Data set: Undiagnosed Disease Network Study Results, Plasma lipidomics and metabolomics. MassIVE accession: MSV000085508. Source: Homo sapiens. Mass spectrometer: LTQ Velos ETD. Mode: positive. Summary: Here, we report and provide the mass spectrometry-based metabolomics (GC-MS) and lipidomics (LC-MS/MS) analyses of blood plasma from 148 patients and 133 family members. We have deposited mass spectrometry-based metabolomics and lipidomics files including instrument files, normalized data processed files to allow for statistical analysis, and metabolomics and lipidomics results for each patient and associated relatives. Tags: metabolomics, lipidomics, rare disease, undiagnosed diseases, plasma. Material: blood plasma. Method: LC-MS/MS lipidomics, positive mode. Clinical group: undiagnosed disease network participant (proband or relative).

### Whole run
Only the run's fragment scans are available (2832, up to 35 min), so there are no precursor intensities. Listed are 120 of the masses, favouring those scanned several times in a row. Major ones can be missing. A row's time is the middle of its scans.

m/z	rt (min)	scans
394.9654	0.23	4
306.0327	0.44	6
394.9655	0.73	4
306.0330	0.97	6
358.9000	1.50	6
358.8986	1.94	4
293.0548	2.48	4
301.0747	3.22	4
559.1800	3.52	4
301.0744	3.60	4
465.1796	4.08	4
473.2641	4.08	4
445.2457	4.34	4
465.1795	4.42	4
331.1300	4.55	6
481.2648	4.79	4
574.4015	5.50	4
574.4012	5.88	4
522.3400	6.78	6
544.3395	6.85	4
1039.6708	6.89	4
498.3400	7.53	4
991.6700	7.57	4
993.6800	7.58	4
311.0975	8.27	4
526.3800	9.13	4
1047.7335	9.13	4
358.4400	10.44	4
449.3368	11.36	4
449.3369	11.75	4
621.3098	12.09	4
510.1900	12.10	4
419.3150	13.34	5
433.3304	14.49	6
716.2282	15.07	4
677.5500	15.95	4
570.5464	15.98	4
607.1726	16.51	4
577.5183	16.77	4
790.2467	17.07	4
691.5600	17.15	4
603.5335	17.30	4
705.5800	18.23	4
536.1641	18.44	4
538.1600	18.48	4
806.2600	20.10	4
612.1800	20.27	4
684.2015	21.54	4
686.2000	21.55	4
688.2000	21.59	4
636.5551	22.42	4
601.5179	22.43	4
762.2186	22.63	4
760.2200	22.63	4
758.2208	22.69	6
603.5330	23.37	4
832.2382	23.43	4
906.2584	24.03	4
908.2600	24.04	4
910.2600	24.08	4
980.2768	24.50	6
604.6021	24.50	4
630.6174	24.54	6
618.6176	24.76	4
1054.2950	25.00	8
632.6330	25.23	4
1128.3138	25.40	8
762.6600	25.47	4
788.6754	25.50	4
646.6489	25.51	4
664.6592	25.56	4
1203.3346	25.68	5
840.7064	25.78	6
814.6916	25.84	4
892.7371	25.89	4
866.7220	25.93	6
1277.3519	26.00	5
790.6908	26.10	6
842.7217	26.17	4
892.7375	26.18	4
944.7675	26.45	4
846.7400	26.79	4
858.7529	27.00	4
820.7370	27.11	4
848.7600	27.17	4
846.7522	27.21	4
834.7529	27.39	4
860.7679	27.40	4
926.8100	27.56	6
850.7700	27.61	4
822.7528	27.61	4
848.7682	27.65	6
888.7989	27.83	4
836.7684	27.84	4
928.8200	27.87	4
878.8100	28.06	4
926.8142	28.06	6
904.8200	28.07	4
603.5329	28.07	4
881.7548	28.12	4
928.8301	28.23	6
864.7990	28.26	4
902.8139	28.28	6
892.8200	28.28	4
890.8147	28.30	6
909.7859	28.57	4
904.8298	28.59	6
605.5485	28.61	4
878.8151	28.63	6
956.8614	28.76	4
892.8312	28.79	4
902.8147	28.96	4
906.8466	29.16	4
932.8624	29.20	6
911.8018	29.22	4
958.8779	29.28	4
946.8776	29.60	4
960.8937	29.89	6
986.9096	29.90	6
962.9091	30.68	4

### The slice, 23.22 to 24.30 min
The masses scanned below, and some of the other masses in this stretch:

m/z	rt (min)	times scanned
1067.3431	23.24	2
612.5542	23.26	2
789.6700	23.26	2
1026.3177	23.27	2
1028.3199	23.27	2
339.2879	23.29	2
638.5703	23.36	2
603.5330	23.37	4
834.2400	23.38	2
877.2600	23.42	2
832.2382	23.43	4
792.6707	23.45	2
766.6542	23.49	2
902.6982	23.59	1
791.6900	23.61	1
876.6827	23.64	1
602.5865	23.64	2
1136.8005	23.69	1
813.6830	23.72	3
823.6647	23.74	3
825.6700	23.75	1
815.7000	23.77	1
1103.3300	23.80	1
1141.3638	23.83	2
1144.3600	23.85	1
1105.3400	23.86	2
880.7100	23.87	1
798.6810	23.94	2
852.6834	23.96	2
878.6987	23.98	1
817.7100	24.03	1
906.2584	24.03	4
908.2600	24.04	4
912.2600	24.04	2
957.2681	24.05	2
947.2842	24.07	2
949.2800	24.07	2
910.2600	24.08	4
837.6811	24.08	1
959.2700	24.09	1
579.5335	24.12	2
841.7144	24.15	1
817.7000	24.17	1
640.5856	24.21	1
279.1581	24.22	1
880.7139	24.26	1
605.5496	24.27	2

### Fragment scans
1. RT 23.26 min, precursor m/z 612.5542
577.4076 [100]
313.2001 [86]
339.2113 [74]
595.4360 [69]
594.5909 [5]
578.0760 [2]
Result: Tentative composition C37H74NO5+. Much of the strong signal is not assigned to this ion.

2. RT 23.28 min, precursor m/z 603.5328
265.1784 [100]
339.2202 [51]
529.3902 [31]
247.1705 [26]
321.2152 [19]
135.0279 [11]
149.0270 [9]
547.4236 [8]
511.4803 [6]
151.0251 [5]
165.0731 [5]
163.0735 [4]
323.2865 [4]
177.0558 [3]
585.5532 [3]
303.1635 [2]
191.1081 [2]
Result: Composition C39H71O4+; not identified further. This scan alone may not settle the call.

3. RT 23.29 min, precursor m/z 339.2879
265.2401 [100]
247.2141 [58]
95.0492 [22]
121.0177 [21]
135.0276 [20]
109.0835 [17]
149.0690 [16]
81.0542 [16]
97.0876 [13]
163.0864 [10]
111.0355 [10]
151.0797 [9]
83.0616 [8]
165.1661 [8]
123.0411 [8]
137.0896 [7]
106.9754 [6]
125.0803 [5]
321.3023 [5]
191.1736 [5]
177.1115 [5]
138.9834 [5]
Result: Composition C21H39O3+; not identified further. This scan alone may not settle the call. Much of the strong signal is not assigned to this ion.

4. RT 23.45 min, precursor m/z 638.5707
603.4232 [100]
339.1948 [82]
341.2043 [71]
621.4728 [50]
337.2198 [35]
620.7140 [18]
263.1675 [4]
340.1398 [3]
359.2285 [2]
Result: Tentative composition C39H76NO5+. This scan alone may not settle the call. Much of the strong signal is not assigned to this ion.

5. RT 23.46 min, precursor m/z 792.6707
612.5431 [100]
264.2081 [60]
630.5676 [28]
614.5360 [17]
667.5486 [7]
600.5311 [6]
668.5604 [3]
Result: Composition C48H90NO7+; not identified further. This scan alone may not settle the call.
Annotated peaks: 667.5486 C40H75O7+ (loss of C8H15N); 630.5676 C37H76NO6+ (loss of C11H14O); 614.5360 C36H72NO6+ (loss of C12H18O); 264.2081 C17H28O2+•

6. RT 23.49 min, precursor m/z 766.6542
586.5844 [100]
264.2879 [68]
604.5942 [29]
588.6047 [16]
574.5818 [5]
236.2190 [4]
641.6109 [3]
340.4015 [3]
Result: Composition C46H88NO7+; not identified further. This scan alone may not settle the call.

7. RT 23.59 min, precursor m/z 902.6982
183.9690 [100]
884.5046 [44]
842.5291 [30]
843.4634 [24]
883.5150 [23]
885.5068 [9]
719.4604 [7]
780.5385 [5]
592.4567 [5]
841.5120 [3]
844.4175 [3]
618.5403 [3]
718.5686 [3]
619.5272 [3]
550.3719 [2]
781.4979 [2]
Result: Tentative composition C54H97NO7P+. This scan alone may not settle the call. Much of the strong signal is not assigned to this ion.

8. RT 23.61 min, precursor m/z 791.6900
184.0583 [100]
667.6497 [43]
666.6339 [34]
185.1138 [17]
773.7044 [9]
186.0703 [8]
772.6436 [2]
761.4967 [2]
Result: Tentative composition C45H94N2O6P+. The selected precursor is its M+2 isotope peak.

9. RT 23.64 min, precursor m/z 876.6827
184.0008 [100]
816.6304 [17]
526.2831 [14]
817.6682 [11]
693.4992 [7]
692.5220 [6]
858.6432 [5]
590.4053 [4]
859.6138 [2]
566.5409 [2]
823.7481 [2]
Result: Probably PC O-44:6, C52H94NO7P, as [M+H]+. This scan alone may not settle the call.
Annotated peaks: 817.6682 C50H92NO5P+•; 184.0008 C3H7NO6P+

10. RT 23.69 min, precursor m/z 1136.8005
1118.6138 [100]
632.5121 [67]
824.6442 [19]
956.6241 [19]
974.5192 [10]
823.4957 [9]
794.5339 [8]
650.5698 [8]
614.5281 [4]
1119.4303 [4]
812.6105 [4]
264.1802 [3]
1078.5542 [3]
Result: Tentative composition C60H114NO18+. This scan alone may not settle the call.

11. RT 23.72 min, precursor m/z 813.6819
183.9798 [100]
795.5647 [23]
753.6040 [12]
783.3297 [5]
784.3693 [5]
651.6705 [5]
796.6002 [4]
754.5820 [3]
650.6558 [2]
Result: C47H94N2O6P+; most likely C47H93N2O6P as [M+H]+. No structure assigned. This scan alone may not settle the call.
Annotated peaks: 753.6040 C44H84NO6P+•

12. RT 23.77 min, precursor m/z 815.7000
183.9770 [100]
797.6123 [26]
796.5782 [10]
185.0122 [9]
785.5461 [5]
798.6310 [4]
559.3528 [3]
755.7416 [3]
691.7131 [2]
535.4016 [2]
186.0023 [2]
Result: Tentative composition C47H96N2O6P+. This scan alone may not settle the call. Much of the strong signal is not assigned to this ion.

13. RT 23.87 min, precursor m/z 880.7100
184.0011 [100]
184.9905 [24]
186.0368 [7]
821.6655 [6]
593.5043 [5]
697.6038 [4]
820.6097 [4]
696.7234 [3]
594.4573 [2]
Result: Probably PC O-44:4, C52H98NO7P, as [M+H]+. This scan alone may not settle the call.
Annotated peaks: 593.5043 C37H70O3P+; 184.0011 C3H7NO6P+

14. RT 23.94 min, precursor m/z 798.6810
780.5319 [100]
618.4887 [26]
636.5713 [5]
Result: Composition C47H92NO8+; not identified further. This scan alone may not settle the call. Much of the strong signal is not assigned to this ion.

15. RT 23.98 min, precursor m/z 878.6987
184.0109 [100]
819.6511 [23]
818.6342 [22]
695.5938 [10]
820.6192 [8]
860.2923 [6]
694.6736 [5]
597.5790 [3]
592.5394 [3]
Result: Tentative composition C52H97NO7P+. This scan alone may not settle the call. Much of the strong signal is not assigned to this ion.

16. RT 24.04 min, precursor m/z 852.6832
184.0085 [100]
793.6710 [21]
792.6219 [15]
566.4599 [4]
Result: Tentative composition C50H95NO7P+. This scan alone may not settle the call.

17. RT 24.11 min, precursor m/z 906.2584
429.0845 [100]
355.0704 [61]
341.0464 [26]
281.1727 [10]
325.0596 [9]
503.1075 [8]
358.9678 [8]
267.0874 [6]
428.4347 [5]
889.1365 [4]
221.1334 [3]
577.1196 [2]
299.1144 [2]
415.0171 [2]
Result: Likely siloxane background ion. This scan alone may not settle the call.

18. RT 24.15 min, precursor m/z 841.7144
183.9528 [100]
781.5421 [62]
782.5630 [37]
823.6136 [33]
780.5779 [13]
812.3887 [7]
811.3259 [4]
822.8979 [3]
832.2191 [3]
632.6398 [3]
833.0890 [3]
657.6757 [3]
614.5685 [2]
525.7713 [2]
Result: Composition C49H98N2O6P+; not identified further. This scan alone may not settle the call. Much of the strong signal is not assigned to this ion.

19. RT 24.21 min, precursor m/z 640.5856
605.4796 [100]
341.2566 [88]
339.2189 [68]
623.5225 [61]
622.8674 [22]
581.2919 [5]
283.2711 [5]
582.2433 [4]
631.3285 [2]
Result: Tentative composition C39H78NO5+. Much of the strong signal is not assigned to this ion.

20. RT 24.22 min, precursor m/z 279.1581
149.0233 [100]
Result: C16H23O4+; most likely C16H22O4 as [M+H]+. No structure assigned. Class: Benzene and substituted derivatives.
Annotated peaks: 149.0233 C8H5O3+ (loss of C8H18O)
Chance of each structure for C16H22O4 [M+H]+: 0.27 Dibutyl phthalate, CCCCOC(=O)c1ccccc1C(=O)OCCCC; 0.06 Diisobutyl phthalate, CC(C)COC(=O)c1ccccc1C(=O)OCC(C)C; 0.05 Octyl hydrogen phthalate, CCCCCCCCOC(=O)c1ccccc1C(=O)O; 0.62 none of these

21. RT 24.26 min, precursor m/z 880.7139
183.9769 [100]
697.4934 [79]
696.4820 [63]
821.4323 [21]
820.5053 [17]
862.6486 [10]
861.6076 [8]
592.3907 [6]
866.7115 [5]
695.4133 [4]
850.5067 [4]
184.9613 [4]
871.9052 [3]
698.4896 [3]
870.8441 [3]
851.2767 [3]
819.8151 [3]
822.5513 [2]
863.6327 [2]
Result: A weak lead: PC 44:2, C52H100NO8P, [M+H-H2O]+. Much of the strong signal is not assigned to this ion.

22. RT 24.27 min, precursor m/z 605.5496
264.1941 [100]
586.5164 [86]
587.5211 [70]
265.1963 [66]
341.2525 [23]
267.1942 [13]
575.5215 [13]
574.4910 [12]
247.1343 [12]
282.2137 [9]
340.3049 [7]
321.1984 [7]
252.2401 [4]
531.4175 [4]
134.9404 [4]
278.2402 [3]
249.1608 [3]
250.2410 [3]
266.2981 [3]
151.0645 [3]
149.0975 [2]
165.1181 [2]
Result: Tentative composition C39H73O4+. This scan alone may not settle the call. Much of the strong signal is not assigned to this ion.

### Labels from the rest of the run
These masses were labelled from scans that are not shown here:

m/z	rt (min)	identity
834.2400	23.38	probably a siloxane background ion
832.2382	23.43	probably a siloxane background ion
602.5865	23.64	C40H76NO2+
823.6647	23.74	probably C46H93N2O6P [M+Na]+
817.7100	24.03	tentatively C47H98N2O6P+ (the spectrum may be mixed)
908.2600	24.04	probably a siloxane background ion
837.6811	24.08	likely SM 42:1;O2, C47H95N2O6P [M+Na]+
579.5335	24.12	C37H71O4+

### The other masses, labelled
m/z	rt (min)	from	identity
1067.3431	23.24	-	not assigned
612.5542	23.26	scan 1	tentatively C37H74NO5+ (the spectrum may be mixed)
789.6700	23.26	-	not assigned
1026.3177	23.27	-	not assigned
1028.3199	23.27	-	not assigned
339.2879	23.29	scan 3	probably C21H39O3+ (the spectrum may be mixed)
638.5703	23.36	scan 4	tentatively C39H76NO5+ (the spectrum may be mixed)
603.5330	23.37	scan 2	probably C39H71O4+
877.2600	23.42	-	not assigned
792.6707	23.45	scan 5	probably C48H90NO7+
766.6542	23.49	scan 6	probably C46H88NO7+
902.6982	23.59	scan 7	tentatively C54H97NO7P+ (the spectrum may be mixed)
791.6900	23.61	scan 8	perhaps an isotope peak of C45H94N2O6P+
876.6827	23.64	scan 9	likely PC O-44:6, C52H94NO7P [M+H]+
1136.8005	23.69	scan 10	tentatively C60H114NO18+
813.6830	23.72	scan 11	probably C47H93N2O6P [M+H]+
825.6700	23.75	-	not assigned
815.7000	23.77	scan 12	tentatively C47H96N2O6P+ (the spectrum may be mixed)
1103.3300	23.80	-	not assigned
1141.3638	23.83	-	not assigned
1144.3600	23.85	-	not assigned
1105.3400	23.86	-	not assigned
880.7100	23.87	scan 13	likely PC O-44:4, C52H98NO7P [M+H]+
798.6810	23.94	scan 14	probably C47H92NO8+ (the spectrum may be mixed)
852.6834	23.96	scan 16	tentatively C50H95NO7P+
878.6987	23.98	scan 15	tentatively C52H97NO7P+ (the spectrum may be mixed)
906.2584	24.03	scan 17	probably a siloxane background ion
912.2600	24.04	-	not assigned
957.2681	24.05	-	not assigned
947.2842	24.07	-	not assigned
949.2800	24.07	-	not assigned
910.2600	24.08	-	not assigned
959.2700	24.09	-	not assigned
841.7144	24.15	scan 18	probably C49H98N2O6P+ (the spectrum may be mixed)
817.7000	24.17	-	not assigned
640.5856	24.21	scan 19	tentatively C39H78NO5+ (the spectrum may be mixed)
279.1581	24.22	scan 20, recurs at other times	probably C16H22O4 [M+H]+ (perhaps background, or a peak's tail)
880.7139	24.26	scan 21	tentatively PC 44:2, C52H100NO8P [M+H-H2O]+ (the spectrum may be mixed)
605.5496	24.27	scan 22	tentatively C39H73O4+ (the spectrum may be mixed)